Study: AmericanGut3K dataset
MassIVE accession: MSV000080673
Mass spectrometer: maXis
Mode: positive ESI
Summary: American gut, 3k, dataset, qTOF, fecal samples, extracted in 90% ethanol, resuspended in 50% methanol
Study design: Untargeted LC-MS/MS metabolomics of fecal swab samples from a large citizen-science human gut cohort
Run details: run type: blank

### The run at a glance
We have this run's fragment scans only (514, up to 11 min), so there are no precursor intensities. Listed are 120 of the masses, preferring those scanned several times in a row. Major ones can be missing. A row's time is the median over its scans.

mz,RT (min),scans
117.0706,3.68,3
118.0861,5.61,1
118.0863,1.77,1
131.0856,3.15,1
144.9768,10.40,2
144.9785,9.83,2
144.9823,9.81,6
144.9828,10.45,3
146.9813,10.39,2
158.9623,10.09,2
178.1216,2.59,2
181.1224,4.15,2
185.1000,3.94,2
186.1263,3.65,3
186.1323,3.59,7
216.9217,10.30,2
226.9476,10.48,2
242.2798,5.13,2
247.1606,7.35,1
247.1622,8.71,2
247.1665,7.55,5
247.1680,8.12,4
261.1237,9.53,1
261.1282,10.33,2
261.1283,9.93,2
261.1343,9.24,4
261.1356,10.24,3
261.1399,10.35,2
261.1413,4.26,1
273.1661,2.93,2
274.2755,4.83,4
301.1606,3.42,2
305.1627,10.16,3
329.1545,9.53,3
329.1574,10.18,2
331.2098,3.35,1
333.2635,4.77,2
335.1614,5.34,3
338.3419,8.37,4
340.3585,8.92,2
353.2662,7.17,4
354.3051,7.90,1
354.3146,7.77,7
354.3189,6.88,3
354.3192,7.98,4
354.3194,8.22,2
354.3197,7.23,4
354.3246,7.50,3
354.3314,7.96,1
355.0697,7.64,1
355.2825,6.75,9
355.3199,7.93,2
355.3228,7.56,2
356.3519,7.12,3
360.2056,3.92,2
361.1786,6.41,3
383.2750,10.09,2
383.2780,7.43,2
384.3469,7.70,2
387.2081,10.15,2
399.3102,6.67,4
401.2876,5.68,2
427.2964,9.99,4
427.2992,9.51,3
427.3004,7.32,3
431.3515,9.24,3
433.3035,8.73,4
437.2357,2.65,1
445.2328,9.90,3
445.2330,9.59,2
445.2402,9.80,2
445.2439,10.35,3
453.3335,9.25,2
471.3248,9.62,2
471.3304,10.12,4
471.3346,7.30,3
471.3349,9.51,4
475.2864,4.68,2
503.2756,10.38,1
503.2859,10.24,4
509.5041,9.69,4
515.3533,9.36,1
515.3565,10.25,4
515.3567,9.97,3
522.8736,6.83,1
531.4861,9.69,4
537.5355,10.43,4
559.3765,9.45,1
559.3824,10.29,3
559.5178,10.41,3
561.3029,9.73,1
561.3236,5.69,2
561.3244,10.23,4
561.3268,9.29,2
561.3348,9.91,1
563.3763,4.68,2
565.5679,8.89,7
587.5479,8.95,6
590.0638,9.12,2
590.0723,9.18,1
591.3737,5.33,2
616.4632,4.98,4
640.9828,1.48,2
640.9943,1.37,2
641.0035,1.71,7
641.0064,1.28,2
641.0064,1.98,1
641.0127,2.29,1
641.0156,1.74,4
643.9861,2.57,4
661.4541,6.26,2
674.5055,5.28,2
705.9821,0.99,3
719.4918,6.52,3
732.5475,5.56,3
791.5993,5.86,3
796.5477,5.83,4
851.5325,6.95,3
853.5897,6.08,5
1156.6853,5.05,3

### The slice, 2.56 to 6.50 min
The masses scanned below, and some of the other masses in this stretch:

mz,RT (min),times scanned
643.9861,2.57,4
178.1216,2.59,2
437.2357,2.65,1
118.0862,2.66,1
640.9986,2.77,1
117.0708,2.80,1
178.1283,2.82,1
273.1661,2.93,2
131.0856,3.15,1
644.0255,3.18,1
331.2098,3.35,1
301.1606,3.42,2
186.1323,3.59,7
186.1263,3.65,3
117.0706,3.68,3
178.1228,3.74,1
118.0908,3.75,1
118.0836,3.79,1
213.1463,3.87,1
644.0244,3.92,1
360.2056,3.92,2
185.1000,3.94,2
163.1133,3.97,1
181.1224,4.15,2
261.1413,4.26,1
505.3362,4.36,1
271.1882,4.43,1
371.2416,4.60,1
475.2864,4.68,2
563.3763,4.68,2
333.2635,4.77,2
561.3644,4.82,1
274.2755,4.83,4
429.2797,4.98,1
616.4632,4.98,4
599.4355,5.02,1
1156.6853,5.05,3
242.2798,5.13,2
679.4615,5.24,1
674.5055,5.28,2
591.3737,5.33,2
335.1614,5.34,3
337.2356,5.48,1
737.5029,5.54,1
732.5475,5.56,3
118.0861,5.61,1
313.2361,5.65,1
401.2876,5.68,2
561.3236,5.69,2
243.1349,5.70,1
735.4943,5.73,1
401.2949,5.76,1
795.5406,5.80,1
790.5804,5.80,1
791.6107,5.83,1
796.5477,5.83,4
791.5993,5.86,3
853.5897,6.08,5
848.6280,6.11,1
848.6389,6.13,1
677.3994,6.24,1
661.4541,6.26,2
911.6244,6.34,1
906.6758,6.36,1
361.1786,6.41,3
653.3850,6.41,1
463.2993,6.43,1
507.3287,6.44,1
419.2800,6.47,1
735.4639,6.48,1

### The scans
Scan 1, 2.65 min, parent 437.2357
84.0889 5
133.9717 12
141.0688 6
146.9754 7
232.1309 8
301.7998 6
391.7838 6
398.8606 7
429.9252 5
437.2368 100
Ion formula C18H38NaO10+; adduct and structure open. This ion alone may not settle the call.

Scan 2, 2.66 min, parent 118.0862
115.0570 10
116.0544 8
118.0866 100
Tentative composition C5H12NO2+. A better scan would help confirm this.

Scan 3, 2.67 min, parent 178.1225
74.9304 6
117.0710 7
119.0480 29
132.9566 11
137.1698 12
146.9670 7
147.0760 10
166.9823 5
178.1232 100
Tentative composition C11H16NO+.

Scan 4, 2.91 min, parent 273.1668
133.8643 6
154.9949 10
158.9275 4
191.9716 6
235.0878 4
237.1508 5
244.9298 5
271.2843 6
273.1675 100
Tentative composition C12H26NaO5+. A better scan would help confirm this.

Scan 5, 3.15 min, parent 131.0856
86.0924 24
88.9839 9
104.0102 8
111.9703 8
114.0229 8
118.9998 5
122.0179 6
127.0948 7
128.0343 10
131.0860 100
Ion formula C10H11+; adduct and structure open. A better scan would help confirm this.

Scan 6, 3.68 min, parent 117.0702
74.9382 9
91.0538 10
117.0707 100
C9H9+; most likely C9H10O as [M+H-H2O]+. No structure assigned. A better scan would help confirm this.
Candidates for C9H10O [M+H-H2O]+, with the chance of each:
- Cinnamic alcohol, OCC=Cc1ccccc1 (35%)
- Indanol, OC1CCc2ccccc21 (3%)
- 1-phenylprop-2-en-1-ol, C=CC(O)c1ccccc1 (3%)
- not listed (59%)
Fragment ions:
- 91.0538 C7H7+ loss of C2H2
- 117.0707 C9H9+ precursor

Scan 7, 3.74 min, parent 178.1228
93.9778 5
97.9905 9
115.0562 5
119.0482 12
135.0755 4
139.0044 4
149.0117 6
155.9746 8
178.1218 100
Tentative composition C11H16NO+.

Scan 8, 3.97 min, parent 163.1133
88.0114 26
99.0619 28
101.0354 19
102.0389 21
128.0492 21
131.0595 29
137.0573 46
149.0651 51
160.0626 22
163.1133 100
Unassigned.

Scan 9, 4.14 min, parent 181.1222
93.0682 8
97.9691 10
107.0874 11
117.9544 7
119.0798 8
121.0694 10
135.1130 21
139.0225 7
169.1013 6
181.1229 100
C11H17O2+; most likely C11H16O2 as [M+H]+. No structure assigned.

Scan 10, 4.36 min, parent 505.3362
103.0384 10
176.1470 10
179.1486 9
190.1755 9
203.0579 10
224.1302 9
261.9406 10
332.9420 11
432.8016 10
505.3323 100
Tentative composition C26H49O9+. A better scan would help confirm this.

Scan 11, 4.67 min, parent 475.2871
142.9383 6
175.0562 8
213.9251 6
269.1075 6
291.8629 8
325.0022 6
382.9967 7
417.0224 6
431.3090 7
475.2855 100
Tentative composition C28H43O4S+. A better scan would help confirm this.

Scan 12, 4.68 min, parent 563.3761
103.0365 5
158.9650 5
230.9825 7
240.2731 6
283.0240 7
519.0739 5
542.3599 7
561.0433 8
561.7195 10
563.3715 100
Tentative composition C27H56NaO10+. This ion alone may not settle the call.

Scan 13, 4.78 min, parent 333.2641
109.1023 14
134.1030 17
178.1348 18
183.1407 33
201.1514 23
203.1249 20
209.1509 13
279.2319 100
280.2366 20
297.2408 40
Tentative composition C18H37O5+.
Fragment ions:
- 178.1348 C12H18O+•
- 279.2319 C18H31O2+ loss of 3 H2O
- 297.2408 C18H33O3+ loss of 2 H2O

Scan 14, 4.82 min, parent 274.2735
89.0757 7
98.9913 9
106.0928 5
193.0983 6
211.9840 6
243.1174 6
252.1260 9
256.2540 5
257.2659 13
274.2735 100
Tentative composition C16H36NO2+.

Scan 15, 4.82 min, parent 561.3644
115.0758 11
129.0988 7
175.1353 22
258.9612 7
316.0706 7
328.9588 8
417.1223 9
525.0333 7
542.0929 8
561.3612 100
Tentative composition C27H54NaO10+. This ion alone may not settle the call.

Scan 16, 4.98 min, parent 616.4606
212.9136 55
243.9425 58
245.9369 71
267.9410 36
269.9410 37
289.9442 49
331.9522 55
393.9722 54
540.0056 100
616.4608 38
Tentative composition C30H66NO11+. A better scan would help confirm this. Much of the strong signal is not assigned to this ion.

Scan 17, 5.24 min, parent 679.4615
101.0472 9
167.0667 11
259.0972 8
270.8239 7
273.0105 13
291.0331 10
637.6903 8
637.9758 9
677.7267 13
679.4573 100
Tentative composition C33H68NaO12+. This ion alone may not settle the call.

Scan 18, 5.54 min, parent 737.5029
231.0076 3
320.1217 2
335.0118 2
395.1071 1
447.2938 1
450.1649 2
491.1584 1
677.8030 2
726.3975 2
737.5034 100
Tentative composition C36H74NaO13+. This ion alone may not settle the call.

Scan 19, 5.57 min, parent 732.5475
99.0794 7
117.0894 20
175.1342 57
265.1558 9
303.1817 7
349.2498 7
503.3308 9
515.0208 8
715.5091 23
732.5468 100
Tentative composition C36H78NO13+.

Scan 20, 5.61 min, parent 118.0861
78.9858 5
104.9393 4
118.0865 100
Tentative composition C5H12NO2+. A better scan would help confirm this.

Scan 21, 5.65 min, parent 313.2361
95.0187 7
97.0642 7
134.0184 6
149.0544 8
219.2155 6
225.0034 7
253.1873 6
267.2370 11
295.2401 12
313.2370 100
Tentative composition C18H33O4+. A better scan would help confirm this.

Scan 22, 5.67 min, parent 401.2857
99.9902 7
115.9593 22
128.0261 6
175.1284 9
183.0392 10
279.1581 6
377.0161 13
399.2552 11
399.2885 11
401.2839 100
Tentative composition C20H42NaO6+. This ion alone may not settle the call.

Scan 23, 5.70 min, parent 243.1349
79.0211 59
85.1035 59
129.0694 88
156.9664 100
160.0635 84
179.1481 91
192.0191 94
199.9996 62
Tentative composition C14H20NaO2+. A better scan would help confirm this.

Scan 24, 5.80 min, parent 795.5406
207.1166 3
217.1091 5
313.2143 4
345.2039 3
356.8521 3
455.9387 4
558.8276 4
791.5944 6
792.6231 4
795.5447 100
Tentative composition C39H80NaO14+. This ion alone may not settle the call.

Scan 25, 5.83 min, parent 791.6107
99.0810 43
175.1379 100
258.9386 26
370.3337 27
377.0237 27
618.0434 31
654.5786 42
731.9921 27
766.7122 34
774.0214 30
Fragments with one fitting formula: 99.0810 C6H11O+.

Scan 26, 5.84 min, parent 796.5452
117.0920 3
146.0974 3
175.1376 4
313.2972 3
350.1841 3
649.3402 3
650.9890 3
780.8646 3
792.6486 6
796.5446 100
Tentative composition C42H80NNaO9P+. This ion alone may not settle the call.

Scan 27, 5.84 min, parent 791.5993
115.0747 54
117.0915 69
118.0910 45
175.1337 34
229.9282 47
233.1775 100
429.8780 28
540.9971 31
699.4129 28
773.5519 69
Fragments with one fitting formula: 117.0915 C6H13O2+.

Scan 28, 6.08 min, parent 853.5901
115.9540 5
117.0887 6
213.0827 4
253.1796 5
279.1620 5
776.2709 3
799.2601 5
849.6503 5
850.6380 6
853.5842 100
Tentative composition C42H86NaO15+. This ion alone may not settle the call.

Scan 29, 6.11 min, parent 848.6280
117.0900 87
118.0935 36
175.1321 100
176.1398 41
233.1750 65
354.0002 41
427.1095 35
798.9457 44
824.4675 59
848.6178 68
Tentative composition C42H90NO15+. A better scan would help confirm this.

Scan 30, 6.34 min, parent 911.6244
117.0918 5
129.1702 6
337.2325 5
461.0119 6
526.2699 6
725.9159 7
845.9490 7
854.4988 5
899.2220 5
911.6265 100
Ion formula C45H92NaO16+; adduct and structure open. This ion alone may not settle the call.

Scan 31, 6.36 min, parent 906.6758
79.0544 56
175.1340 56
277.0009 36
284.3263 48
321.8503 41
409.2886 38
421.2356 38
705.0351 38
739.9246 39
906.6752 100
Tentative composition C45H96NO16+. A better scan would help confirm this. Much of the strong signal is not assigned to this ion.

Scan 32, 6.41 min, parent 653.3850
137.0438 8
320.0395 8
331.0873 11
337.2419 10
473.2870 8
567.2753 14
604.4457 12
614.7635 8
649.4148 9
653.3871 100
Tentative composition C33H58NaO11+. This ion alone may not settle the call.

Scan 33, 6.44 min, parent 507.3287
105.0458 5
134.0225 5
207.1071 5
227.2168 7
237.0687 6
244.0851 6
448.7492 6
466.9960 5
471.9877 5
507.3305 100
Ion formula C27H48NaO7+; adduct and structure open. A better scan would help confirm this.

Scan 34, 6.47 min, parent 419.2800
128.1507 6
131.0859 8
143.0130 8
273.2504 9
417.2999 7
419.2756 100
Tentative composition C25H39O5+. A better scan would help confirm this.

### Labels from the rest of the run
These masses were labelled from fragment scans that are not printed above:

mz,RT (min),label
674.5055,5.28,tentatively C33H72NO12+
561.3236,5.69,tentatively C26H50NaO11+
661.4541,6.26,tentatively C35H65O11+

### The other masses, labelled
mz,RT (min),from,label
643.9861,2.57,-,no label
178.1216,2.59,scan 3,tentatively C11H16NO+
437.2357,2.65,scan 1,probably C18H38NaO10+
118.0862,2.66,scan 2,tentatively C5H12NO2+
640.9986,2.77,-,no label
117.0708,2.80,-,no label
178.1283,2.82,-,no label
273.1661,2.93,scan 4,tentatively C12H26NaO5+
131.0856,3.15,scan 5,probably C10H11+
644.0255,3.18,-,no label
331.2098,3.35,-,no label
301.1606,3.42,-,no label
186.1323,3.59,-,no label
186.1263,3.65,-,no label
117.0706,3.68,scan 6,probably C9H10O [M+H-H2O]+
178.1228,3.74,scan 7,tentatively C11H16NO+
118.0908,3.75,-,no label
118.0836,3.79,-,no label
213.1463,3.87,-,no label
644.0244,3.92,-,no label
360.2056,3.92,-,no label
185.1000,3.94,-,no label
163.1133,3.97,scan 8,no label
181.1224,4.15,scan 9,probably C11H16O2 [M+H]+
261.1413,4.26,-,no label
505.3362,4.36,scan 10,tentatively C26H49O9+
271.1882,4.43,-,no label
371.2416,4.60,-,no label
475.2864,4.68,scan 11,tentatively C28H43O4S+
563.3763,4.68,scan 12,tentatively C27H56NaO10+
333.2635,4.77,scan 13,tentatively C18H37O5+
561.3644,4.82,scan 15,tentatively C27H54NaO10+
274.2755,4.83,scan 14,tentatively C16H36NO2+
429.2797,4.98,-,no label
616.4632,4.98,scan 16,tentatively C30H66NO11+ (the spectrum may be mixed)
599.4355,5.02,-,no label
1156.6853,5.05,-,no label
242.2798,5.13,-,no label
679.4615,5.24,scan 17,tentatively C33H68NaO12+
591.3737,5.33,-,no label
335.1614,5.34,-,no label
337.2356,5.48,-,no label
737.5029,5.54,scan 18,tentatively C36H74NaO13+
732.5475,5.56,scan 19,tentatively C36H78NO13+
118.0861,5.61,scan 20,tentatively C5H12NO2+
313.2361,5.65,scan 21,tentatively C18H33O4+
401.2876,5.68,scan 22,tentatively C20H42NaO6+
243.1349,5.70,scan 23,tentatively C14H20NaO2+
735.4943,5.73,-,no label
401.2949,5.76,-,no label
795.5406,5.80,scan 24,tentatively C39H80NaO14+
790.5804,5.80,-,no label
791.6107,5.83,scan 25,no label
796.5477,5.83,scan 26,tentatively C42H80NNaO9P+
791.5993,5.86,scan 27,no label
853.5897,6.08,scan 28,tentatively C42H86NaO15+
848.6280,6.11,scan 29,tentatively C42H90NO15+
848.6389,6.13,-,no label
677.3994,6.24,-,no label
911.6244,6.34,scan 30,probably C45H92NaO16+
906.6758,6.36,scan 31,tentatively C45H96NO16+ (the spectrum may be mixed)
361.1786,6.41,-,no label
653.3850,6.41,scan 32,tentatively C33H58NaO11+
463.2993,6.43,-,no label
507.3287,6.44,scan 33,probably C27H48NaO7+
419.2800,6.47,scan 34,tentatively C25H39O5+
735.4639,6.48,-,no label